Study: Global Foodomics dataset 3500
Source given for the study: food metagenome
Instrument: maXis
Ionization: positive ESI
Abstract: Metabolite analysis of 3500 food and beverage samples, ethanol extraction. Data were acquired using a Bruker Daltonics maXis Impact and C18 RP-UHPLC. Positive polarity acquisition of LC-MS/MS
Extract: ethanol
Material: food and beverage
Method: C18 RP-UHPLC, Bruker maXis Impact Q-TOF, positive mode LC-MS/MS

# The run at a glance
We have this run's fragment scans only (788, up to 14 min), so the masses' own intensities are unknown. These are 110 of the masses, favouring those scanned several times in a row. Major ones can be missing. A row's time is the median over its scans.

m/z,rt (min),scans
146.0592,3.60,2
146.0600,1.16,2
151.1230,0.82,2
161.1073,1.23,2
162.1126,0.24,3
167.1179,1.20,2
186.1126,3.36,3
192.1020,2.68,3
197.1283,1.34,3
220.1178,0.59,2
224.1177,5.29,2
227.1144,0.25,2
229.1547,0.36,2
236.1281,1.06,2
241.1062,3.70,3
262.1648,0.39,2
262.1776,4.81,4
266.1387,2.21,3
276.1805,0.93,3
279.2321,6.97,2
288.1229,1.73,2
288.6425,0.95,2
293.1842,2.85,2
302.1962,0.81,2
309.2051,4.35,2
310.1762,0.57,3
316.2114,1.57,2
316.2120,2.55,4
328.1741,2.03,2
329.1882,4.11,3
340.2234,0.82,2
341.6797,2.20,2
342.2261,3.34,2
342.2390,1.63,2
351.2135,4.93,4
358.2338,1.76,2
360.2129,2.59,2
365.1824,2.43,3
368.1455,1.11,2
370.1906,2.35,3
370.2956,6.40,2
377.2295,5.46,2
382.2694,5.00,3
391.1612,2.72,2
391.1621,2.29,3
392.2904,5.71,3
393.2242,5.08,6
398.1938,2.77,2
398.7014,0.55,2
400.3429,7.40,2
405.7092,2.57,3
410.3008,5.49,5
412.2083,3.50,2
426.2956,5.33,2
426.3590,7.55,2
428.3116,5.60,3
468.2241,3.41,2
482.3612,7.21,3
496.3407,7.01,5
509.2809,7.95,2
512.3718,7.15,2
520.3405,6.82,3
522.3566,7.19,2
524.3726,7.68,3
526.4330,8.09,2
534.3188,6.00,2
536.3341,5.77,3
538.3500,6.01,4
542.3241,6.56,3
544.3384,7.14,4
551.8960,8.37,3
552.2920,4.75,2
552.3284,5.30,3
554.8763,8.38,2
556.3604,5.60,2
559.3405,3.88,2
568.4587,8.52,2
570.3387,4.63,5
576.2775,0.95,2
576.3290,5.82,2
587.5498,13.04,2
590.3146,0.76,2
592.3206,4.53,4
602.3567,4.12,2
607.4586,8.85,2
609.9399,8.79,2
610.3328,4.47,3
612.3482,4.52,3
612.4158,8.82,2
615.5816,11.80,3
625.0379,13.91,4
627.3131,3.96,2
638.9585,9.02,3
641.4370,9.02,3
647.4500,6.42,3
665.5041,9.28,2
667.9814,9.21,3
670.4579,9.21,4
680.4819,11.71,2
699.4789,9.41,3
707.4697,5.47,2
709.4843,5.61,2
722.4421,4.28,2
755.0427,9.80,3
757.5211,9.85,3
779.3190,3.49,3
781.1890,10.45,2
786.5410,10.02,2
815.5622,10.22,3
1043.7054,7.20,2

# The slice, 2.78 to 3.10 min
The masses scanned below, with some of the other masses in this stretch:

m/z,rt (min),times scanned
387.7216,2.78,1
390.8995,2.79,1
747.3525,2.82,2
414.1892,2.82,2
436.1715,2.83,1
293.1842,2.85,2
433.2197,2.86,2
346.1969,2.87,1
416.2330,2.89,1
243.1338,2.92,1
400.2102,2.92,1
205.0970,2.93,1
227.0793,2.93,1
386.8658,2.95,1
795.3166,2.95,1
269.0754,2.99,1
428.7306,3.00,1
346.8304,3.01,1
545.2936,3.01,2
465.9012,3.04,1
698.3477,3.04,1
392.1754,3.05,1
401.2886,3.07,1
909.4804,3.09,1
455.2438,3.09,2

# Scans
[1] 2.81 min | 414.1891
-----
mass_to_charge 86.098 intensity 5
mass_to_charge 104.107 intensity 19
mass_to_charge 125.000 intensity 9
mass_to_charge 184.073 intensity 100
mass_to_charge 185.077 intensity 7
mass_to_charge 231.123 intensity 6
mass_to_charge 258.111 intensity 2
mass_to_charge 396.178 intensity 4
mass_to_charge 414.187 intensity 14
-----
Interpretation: A weak lead: LPC 8:1;O2, C16H32NO9P, [M+H]+. Estimated probability 0.67.
Annotated peaks: 104.107 = C5H14NO+; 125.000 = C2H6O4P+; 184.073 = C5H15NO4P+; 231.123 = C11H19O5+ (loss of C5H14NO4P); 414.187 = C16H33NO9P+ precursor

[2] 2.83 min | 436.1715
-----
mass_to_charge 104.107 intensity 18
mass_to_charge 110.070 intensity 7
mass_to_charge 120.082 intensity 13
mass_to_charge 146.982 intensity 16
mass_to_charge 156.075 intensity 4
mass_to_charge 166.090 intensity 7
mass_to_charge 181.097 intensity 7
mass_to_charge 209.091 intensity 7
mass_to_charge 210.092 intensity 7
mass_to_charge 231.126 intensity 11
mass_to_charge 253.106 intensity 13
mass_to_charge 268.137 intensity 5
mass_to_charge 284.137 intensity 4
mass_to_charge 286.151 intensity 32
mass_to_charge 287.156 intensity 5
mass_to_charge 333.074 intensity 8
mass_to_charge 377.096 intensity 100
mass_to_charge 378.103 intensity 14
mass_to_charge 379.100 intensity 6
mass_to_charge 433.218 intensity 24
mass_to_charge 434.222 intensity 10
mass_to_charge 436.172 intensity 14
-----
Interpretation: Elutes with scan 1, and the two masses fit one molecule, C16H32NO9P, as [M+H]+ there and [M+Na]+ here. So this ion is probably C16H32NNaO9P+.

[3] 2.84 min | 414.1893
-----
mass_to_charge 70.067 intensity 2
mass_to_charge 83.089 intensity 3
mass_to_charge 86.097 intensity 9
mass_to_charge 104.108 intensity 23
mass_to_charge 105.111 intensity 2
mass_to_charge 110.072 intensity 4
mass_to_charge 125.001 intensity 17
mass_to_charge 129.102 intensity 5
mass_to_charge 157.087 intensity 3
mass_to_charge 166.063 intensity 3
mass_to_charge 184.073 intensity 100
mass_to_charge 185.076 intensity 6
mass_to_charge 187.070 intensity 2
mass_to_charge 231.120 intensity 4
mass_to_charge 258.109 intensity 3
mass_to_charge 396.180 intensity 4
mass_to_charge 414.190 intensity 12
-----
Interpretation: A weak lead: LPC 8:1;O2, C16H32NO9P, [M+H]+. Estimated probability 0.66.
Annotated peaks: 86.097 = C5H12N+; 104.108 = C5H14NO+; 184.073 = C5H15NO4P+; 414.190 = C16H33NO9P+ precursor

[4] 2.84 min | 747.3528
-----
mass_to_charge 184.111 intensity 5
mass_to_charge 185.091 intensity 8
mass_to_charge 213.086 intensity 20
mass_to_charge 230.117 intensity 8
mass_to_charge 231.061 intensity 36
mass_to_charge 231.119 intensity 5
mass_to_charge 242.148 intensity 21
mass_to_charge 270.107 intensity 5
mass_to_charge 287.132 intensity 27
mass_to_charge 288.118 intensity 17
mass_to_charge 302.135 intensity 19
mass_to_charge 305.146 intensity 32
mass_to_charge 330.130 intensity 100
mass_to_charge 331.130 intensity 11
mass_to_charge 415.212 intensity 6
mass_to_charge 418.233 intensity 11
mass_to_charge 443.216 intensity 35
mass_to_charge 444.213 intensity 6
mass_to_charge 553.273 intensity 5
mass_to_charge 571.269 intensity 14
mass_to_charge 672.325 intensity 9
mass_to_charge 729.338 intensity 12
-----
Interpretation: C30H51N8O14+; most likely C30H50N8O14 as [M+H]+. No structure assigned. Estimated probability 0.88.
Annotated peaks: 184.111 = C13H14N+; 231.061 = C8H11N2O6+; 231.119 = C18H15+; 242.148 = C6H20N5O5+; 287.132 = C6H19N6O7+; 444.213 = C23H30N3O6+; 672.325 = C28H46N7O12+ (loss of C2H5NO2)

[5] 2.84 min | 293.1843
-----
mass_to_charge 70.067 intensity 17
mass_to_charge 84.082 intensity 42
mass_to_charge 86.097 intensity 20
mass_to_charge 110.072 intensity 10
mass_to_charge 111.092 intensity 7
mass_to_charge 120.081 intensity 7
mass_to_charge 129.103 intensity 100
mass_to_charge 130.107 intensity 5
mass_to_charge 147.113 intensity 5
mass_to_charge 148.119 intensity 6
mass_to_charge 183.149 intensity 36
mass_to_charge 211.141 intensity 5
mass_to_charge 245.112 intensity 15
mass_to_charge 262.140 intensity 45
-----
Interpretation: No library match. No formula scored well. Fragments with one fitting formula: 147.113 C6H15N2O2+, 120.081 C8H10N+, 111.092 C6H11N2+, 86.097 C5H12N+, 84.082 C5H10N+. Often a marker: 86.097 (leucine or isoleucine immonium), 84.082 (lysine or pipecolate immonium); isomers are possible.

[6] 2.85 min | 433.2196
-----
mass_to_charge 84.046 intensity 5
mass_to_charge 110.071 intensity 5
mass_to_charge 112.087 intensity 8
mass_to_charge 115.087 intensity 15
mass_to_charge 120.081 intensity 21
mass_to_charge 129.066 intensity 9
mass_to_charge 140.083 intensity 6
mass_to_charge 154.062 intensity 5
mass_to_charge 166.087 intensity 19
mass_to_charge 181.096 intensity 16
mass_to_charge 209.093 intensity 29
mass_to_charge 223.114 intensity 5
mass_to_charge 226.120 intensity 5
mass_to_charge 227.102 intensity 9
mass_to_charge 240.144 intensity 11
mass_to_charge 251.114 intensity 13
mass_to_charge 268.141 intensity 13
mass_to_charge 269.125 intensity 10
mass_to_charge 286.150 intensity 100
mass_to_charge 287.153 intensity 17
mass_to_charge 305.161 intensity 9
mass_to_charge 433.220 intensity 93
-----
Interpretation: C20H29N6O5+; most likely C20H28N6O5 as [M+H]+. No structure assigned. Estimated probability 0.97. Class: Polypeptides.
Annotated peaks: 110.071 = C5H8N3+; 112.087 = C5H10N3+; 115.087 = C5H11N2O+; 120.081 = C8H10N+; 129.066 = C5H9N2O2+; 154.062 = C6H8N3O2+; 166.087 = C9H12NO2+; 209.093 = C10H13N2O3+; 226.120 = C10H16N3O3+; 251.114 = C11H15N4O3+ (loss of C9H14N2O2); 268.141 = C11H18N5O3+ (loss of C9H11NO2); 269.125 = C11H17N4O4+ (loss of C9H12N2O); 286.150 = C11H20N5O4+ (loss of C9H9NO); 305.161 = C15H21N4O3+ (loss of C5H8N2O2); 433.220 = C20H29N6O5+ precursor
Possible structures (probability): N=C(N)NCCCC(NC(=O)C1CCC(=O)N1)C(=O)NC(Cc1ccccc1)C(=O)O as [M+H]+ (in silico) 0.14; Glu-Arg-Phe, NC(N)=NCCCC(NC(=O)C(N)CCC(=O)O)C(=O)NC(Cc1ccccc1)C(=O)O as [M+H-H2O]+ 0.04; something else 0.82

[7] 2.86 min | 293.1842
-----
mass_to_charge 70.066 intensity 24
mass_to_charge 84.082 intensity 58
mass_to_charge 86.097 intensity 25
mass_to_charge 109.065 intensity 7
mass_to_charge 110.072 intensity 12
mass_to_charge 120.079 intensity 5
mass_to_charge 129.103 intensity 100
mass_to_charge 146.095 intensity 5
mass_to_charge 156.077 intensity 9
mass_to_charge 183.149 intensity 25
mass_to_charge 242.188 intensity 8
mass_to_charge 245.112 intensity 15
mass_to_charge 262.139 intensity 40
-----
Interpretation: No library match. No formula scored well. Fragments with one fitting formula: 129.103 C6H13N2O+, 86.097 C5H12N+, 84.082 C5H10N+, 70.066 C4H8N+. Often a marker: 86.097 (leucine or isoleucine immonium), 84.082 (lysine or pipecolate immonium), 70.066 (proline immonium); isomers are possible.

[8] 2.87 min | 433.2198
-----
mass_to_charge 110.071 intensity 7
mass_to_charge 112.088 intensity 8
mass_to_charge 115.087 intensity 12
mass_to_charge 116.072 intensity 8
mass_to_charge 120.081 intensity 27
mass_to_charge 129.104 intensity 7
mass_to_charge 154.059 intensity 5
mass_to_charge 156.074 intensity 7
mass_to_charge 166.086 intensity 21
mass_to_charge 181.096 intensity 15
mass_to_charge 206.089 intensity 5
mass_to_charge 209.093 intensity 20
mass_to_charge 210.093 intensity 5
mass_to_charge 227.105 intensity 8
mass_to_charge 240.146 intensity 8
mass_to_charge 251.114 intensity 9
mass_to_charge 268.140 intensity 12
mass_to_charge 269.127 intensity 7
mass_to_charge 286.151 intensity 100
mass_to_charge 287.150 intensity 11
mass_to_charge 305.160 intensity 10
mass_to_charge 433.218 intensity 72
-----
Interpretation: C20H29N6O5+; most likely C20H28N6O5 as [M+H]+. No structure assigned. Estimated probability 0.95. Class: Polypeptides.
Annotated peaks: 110.071 = C5H8N3+; 112.088 = C5H10N3+; 115.087 = C5H11N2O+; 116.072 = C5H10NO2+; 120.081 = C8H10N+; 166.086 = C9H12NO2+; 181.096 = C7H11N5O+•; 206.089 = C5H12N5O4+; 209.093 = C10H13N2O3+; 210.093 = C14H12NO+; 227.105 = C11H11N6+; 240.146 = C10H18N5O2+ (loss of C10H11NO3); 251.114 = C11H15N4O3+ (loss of C9H14N2O2); 268.140 = C11H18N5O3+ (loss of C9H11NO2); 286.151 = C11H20N5O4+ (loss of C9H9NO); 287.150 = C15H19N4O2+ (loss of C5H10N2O3); 305.160 = C15H21N4O3+ (loss of C5H8N2O2); 433.218 = C20H29N6O5+ precursor
Possible structures (probability): N=C(N)NCCCC(NC(=O)C1CCC(=O)N1)C(=O)NC(Cc1ccccc1)C(=O)O as [M+H]+ (in silico) 0.14; Glu-Arg-Phe, NC(N)=NCCCC(NC(=O)C(N)CCC(=O)O)C(=O)NC(Cc1ccccc1)C(=O)O as [M+H-H2O]+ 0.04; something else 0.82

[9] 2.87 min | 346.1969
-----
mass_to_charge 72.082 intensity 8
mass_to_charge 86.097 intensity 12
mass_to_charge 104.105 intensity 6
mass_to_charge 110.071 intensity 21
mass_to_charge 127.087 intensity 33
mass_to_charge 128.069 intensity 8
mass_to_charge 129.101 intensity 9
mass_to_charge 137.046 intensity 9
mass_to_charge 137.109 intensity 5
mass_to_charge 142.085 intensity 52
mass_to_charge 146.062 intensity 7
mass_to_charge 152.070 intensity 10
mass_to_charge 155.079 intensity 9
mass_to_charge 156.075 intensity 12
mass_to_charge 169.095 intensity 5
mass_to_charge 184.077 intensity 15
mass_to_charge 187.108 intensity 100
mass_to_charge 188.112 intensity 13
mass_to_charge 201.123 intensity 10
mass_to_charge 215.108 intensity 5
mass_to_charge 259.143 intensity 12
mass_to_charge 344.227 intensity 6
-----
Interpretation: C15H28N3O6+; most likely C15H27N3O6 as [M+H]+. No structure assigned. Estimated probability 0.95. Class: Polypeptides.
Annotated peaks: 72.082 = C4H10N+; 86.097 = C5H12N+; 110.071 = C5H8N3+; 127.087 = C6H11N2O+; 137.046 = C4H9O5+; 137.109 = C8H13N2+; 184.077 = C12H10NO+; 187.108 = C8H15N2O3+ (loss of C7H13NO3); 201.123 = C9H17N2O3+ (loss of C6H11NO3); 215.108 = C14H15O2+
Possible structures for C15H27N3O6 [M+H]+ (probability): Asp-Val-Leu, CC(C)CC(NC(=O)C(NC(=O)C(N)CC(=O)O)C(C)C)C(=O)O 0.17; Asp-Val-Ile, CCC(C)C(NC(=O)C(NC(=O)C(N)CC(=O)O)C(C)C)C(=O)O 0.08; something else 0.75

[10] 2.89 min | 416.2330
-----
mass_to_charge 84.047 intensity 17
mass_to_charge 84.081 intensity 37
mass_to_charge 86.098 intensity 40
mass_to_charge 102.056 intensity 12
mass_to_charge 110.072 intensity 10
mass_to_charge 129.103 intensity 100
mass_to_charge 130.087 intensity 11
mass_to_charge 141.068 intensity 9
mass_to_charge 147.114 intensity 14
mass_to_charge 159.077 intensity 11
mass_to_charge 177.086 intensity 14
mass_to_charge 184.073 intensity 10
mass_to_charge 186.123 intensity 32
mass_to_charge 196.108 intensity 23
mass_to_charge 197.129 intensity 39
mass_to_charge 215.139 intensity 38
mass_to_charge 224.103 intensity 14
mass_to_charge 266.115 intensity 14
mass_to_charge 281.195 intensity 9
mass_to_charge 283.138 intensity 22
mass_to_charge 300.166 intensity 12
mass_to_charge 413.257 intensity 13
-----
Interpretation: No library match. No formula scored well. Fragments with one fitting formula: 159.077 C6H11N2O3+, 130.087 C6H12NO2+, 129.103 C6H13N2O+, 102.056 C4H8NO2+, 84.081 C5H10N+. Often a marker: 84.081 (lysine or pipecolate immonium); isomers are possible.

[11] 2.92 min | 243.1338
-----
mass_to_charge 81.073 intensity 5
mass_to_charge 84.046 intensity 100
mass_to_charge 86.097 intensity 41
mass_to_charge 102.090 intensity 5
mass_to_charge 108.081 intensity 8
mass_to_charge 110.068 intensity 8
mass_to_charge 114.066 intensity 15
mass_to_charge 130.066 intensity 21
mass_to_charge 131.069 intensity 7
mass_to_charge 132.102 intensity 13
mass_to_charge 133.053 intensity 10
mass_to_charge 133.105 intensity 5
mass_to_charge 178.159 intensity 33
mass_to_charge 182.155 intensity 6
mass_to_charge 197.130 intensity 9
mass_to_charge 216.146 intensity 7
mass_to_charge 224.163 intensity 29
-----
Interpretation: Ion formula C11H19N2O4+; adduct and structure open. A better scan would help confirm this.

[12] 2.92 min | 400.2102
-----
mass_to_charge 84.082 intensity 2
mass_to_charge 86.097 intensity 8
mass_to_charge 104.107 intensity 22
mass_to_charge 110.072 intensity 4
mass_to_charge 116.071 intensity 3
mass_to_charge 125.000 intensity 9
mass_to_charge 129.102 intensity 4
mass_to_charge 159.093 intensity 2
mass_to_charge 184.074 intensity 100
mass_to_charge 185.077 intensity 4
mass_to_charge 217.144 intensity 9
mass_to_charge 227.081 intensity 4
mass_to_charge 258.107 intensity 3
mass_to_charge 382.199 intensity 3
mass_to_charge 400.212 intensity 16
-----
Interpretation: A weak lead: LPC 8:0;O, C16H34NO8P, [M+H]+. Estimated probability 0.60.
Annotated peaks: 86.097 = C5H12N+; 104.107 = C5H14NO+; 125.000 = C2H6O4P+; 184.074 = C5H15NO4P+; 217.144 = C11H21O4+ (loss of C5H14NO4P); 400.212 = C16H35NO8P+ precursor

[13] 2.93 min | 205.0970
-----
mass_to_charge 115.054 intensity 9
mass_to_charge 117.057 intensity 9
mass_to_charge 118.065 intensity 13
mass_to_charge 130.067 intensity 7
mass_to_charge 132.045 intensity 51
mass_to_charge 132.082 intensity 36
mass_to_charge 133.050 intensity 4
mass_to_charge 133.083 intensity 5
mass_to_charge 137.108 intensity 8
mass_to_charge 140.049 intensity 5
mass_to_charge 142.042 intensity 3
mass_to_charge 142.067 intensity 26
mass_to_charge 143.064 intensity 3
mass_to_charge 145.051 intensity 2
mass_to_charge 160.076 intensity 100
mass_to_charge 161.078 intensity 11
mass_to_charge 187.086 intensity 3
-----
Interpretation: Ion formula C11H13N2O2+; adduct and structure open. Estimated probability 0.99.
Annotated peaks: 115.054 = C9H7+ (loss of C2H6N2O2); 118.065 = C8H8N+ (loss of C3H5NO2); 132.045 = C8H6NO+ (loss of C3H7NO); 132.082 = C9H10N+ (loss of C2H3NO2); 160.076 = C10H10NO+ (loss of CH3NO)

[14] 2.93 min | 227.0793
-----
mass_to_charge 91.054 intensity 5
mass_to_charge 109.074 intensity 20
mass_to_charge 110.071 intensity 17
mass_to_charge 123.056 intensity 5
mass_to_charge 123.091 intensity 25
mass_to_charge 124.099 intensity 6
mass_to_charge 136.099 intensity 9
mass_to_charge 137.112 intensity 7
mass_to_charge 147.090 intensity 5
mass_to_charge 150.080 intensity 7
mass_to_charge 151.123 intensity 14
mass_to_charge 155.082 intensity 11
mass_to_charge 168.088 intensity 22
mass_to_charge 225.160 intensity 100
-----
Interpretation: Ion formula C11H12N2NaO2+; adduct and structure open. Another ion of the same compound would help confirm this. Much of the strong signal is not assigned to this ion.

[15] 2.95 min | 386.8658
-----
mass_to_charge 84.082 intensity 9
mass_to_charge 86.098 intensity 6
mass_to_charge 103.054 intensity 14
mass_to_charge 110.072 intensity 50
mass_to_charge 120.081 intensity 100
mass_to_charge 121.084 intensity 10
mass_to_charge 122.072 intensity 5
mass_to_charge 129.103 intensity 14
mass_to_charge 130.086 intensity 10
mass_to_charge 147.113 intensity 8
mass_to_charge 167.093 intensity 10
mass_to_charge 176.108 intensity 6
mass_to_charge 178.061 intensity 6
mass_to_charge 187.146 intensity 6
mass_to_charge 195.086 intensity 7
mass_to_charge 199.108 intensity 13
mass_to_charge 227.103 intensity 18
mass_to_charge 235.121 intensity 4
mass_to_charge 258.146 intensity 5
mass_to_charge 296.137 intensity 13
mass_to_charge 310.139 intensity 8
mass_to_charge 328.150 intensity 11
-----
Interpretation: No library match. No formula scored well. Fragments with one fitting formula: 147.113 C6H15N2O2+, 129.103 C6H13N2O+, 120.081 C8H10N+, 103.054 C8H7+. Often a marker: 120.081 (phenylalanine immonium); isomers are possible.

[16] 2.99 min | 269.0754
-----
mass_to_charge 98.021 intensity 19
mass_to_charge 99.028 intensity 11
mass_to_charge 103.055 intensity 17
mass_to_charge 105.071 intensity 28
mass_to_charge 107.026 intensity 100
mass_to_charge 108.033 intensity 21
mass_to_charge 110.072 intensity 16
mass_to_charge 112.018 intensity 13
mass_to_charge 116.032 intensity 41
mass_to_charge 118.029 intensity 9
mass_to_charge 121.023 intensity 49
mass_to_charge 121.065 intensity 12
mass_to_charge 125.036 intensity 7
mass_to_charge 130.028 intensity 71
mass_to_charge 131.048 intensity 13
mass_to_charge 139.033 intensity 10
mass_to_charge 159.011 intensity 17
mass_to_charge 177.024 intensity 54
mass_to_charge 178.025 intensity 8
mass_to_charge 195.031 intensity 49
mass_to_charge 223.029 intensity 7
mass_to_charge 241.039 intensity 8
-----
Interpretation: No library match. No formula scored well. Fragments with one fitting formula: 105.071 C8H9+, 103.055 C8H7+.

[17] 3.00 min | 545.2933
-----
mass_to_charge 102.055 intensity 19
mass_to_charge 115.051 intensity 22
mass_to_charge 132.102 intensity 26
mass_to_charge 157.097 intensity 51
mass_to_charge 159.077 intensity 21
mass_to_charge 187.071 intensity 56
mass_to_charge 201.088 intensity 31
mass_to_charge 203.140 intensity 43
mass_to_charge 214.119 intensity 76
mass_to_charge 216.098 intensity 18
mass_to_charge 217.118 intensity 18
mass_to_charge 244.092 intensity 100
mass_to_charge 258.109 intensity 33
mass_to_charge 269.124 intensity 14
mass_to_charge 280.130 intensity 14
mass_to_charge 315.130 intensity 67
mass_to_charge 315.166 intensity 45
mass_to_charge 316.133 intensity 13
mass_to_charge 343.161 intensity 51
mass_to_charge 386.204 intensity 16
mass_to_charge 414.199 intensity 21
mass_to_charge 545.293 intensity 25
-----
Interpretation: C23H41N6O9+; most likely C23H40N6O9 as [M+H]+. No structure assigned. Estimated probability 0.95.
Annotated peaks: 102.055 = C4H8NO2+; 115.051 = C4H7N2O2+; 132.102 = C6H14NO2+; 157.097 = C7H13N2O2+; 159.077 = C6H11N2O3+; 187.071 = C7H11N2O4+; 203.140 = C9H19N2O3+; 214.119 = C9H16N3O3+; 216.098 = C8H14N3O4+; 217.118 = C9H17N2O4+; 258.109 = C10H16N3O5+; 269.124 = C10H21O8+; 280.130 = C13H18N3O4+; 315.130 = C12H19N4O6+; 343.161 = C14H23N4O6+; 386.204 = C16H28N5O6+ (loss of C7H13NO3); 414.199 = C17H28N5O7+ (loss of C6H13NO2); 545.293 = C23H41N6O9+ precursor

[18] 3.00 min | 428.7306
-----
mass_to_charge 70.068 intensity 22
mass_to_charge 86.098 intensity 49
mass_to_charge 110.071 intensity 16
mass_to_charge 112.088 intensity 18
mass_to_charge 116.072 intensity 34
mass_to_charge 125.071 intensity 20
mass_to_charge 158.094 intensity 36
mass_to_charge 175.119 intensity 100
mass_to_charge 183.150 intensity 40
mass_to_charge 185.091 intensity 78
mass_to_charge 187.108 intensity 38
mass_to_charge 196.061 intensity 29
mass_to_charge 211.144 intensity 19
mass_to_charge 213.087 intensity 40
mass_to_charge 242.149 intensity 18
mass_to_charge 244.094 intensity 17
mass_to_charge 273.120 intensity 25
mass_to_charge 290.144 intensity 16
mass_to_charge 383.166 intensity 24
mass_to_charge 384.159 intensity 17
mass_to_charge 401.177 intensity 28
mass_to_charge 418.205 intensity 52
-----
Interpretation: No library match. No formula scored well. Fragments with one fitting formula: 125.071 C6H9N2O+, 116.072 C5H10NO2+, 110.071 C5H8N3+. Often a marker: 110.071 (histidine immonium); isomers are possible.

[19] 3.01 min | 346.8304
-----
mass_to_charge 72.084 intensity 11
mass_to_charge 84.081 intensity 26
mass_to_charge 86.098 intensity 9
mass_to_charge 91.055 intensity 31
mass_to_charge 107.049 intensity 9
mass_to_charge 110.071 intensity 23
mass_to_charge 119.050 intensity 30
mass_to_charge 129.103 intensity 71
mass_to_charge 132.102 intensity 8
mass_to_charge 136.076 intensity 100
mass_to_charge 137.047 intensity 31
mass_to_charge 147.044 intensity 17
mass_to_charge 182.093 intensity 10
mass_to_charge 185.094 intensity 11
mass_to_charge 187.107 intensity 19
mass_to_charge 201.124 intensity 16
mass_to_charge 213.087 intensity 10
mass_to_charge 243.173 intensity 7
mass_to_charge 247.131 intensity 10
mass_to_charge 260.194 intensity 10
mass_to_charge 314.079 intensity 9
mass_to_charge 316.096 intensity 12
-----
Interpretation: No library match. No formula scored well. Fragments with one fitting formula: 110.071 C5H8N3+, 91.055 C7H7+, 86.098 C5H12N+, 84.081 C5H10N+. Often a marker: 110.071 (histidine immonium), 91.055 (benzyl or tropylium), 84.081 (lysine or pipecolate immonium); isomers are possible.

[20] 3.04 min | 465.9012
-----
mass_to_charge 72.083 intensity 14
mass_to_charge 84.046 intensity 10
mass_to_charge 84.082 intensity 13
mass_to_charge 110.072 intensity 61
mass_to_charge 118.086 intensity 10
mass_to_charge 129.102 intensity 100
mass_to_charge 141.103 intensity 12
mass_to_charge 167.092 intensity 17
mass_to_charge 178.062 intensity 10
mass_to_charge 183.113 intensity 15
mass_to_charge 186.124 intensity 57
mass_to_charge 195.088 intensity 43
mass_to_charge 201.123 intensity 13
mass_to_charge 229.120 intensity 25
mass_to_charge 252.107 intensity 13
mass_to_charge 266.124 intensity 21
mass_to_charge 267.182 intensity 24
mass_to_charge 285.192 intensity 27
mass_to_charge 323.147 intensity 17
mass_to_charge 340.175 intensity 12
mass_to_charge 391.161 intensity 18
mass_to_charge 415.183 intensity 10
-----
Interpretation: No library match. No formula scored well. Fragments with one fitting formula: 118.086 C5H12NO2+, 84.082 C5H10N+.

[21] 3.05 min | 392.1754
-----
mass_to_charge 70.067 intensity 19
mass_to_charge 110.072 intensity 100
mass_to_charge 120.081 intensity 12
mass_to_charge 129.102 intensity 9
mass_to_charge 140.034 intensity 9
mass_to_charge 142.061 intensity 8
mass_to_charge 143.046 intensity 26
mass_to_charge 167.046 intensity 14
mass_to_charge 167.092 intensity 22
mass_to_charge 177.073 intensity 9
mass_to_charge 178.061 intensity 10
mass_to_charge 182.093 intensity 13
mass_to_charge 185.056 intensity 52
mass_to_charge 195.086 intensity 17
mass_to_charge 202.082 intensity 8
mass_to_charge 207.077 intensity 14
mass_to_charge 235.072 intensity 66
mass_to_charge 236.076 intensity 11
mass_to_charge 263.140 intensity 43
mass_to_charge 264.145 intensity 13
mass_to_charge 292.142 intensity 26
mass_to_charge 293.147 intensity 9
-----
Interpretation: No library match. No formula scored well. Fragments with one fitting formula: 142.061 C5H8N3O2+, 140.034 C6H6NO3+, 120.081 C8H10N+.

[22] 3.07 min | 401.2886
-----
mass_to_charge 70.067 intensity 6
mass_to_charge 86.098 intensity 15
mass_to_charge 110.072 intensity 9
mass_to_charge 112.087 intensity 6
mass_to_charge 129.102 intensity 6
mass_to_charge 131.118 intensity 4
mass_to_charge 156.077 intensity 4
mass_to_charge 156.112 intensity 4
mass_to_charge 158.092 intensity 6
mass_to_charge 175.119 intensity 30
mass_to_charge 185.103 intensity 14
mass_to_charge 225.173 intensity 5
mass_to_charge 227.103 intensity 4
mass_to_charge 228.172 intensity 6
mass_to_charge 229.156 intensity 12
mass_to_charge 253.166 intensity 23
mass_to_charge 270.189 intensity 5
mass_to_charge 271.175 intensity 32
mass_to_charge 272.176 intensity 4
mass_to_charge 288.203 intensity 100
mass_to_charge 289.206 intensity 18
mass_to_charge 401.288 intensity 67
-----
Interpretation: Tentatively Ile-Arg-Leu, CCC(C)C(N)C(=O)NC(CCCN=C(N)N)C(=O)NC(CC(C)C)C(=O)O or a related isomer (C18H36N6O4, [M+H]+). Estimated probability 0.52. Class: Polypeptides.
Annotated peaks: 110.072 = C5H8N3+; 112.087 = C5H10N3+; 129.102 = C6H13N2O+; 131.118 = C6H15N2O+; 156.077 = C6H10N3O2+; 175.119 = C6H15N4O2+; 185.103 = C7H13N4O2+; 228.172 = C11H22N3O2+ (loss of C7H15N3O2); 229.156 = C11H21N2O3+ (loss of C7H16N4O); 253.166 = C12H21N4O2+ (loss of C6H16N2O2); 288.203 = C12H26N5O3+ (loss of C6H11NO); 401.288 = C18H37N6O4+ precursor

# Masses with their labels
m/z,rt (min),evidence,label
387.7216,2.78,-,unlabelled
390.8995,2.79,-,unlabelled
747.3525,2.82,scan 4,probably C30H50N8O14 [M+H]+
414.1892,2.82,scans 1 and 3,"tentatively LPC 8:1;O2, C16H32NO9P [M+H]+"
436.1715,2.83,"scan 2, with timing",probably [M+Na]+ of the molecule that gives 414.1892 (tentatively LPC 8:1;O2)
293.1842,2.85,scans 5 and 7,unlabelled
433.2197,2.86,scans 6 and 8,probably C20H28N6O5 [M+H]+
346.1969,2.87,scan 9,probably C15H27N3O6 [M+H]+
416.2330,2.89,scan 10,unlabelled
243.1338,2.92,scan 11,probably C11H19N2O4+
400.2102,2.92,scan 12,"tentatively LPC 8:0;O, C16H34NO8P [M+H]+"
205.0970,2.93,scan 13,C11H13N2O2+
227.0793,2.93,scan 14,probably C11H12N2NaO2+ (the spectrum may be mixed)
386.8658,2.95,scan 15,unlabelled
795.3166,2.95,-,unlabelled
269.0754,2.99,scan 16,unlabelled
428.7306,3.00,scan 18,unlabelled
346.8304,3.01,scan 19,unlabelled
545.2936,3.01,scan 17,probably C23H40N6O9 [M+H]+
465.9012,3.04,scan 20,unlabelled
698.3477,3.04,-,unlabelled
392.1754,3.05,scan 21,unlabelled
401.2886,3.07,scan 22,"tentatively Ile-Arg-Leu or an isomer, C18H36N6O4 [M+H]+"
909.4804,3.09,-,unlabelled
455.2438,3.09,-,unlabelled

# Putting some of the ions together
- At 2.82 min, 2 masses probably come from one molecule, tentatively LPC 8:1;O2 (C16H32NO9P): 414.1892 [M+H]+ and 436.1715 [M+Na]+.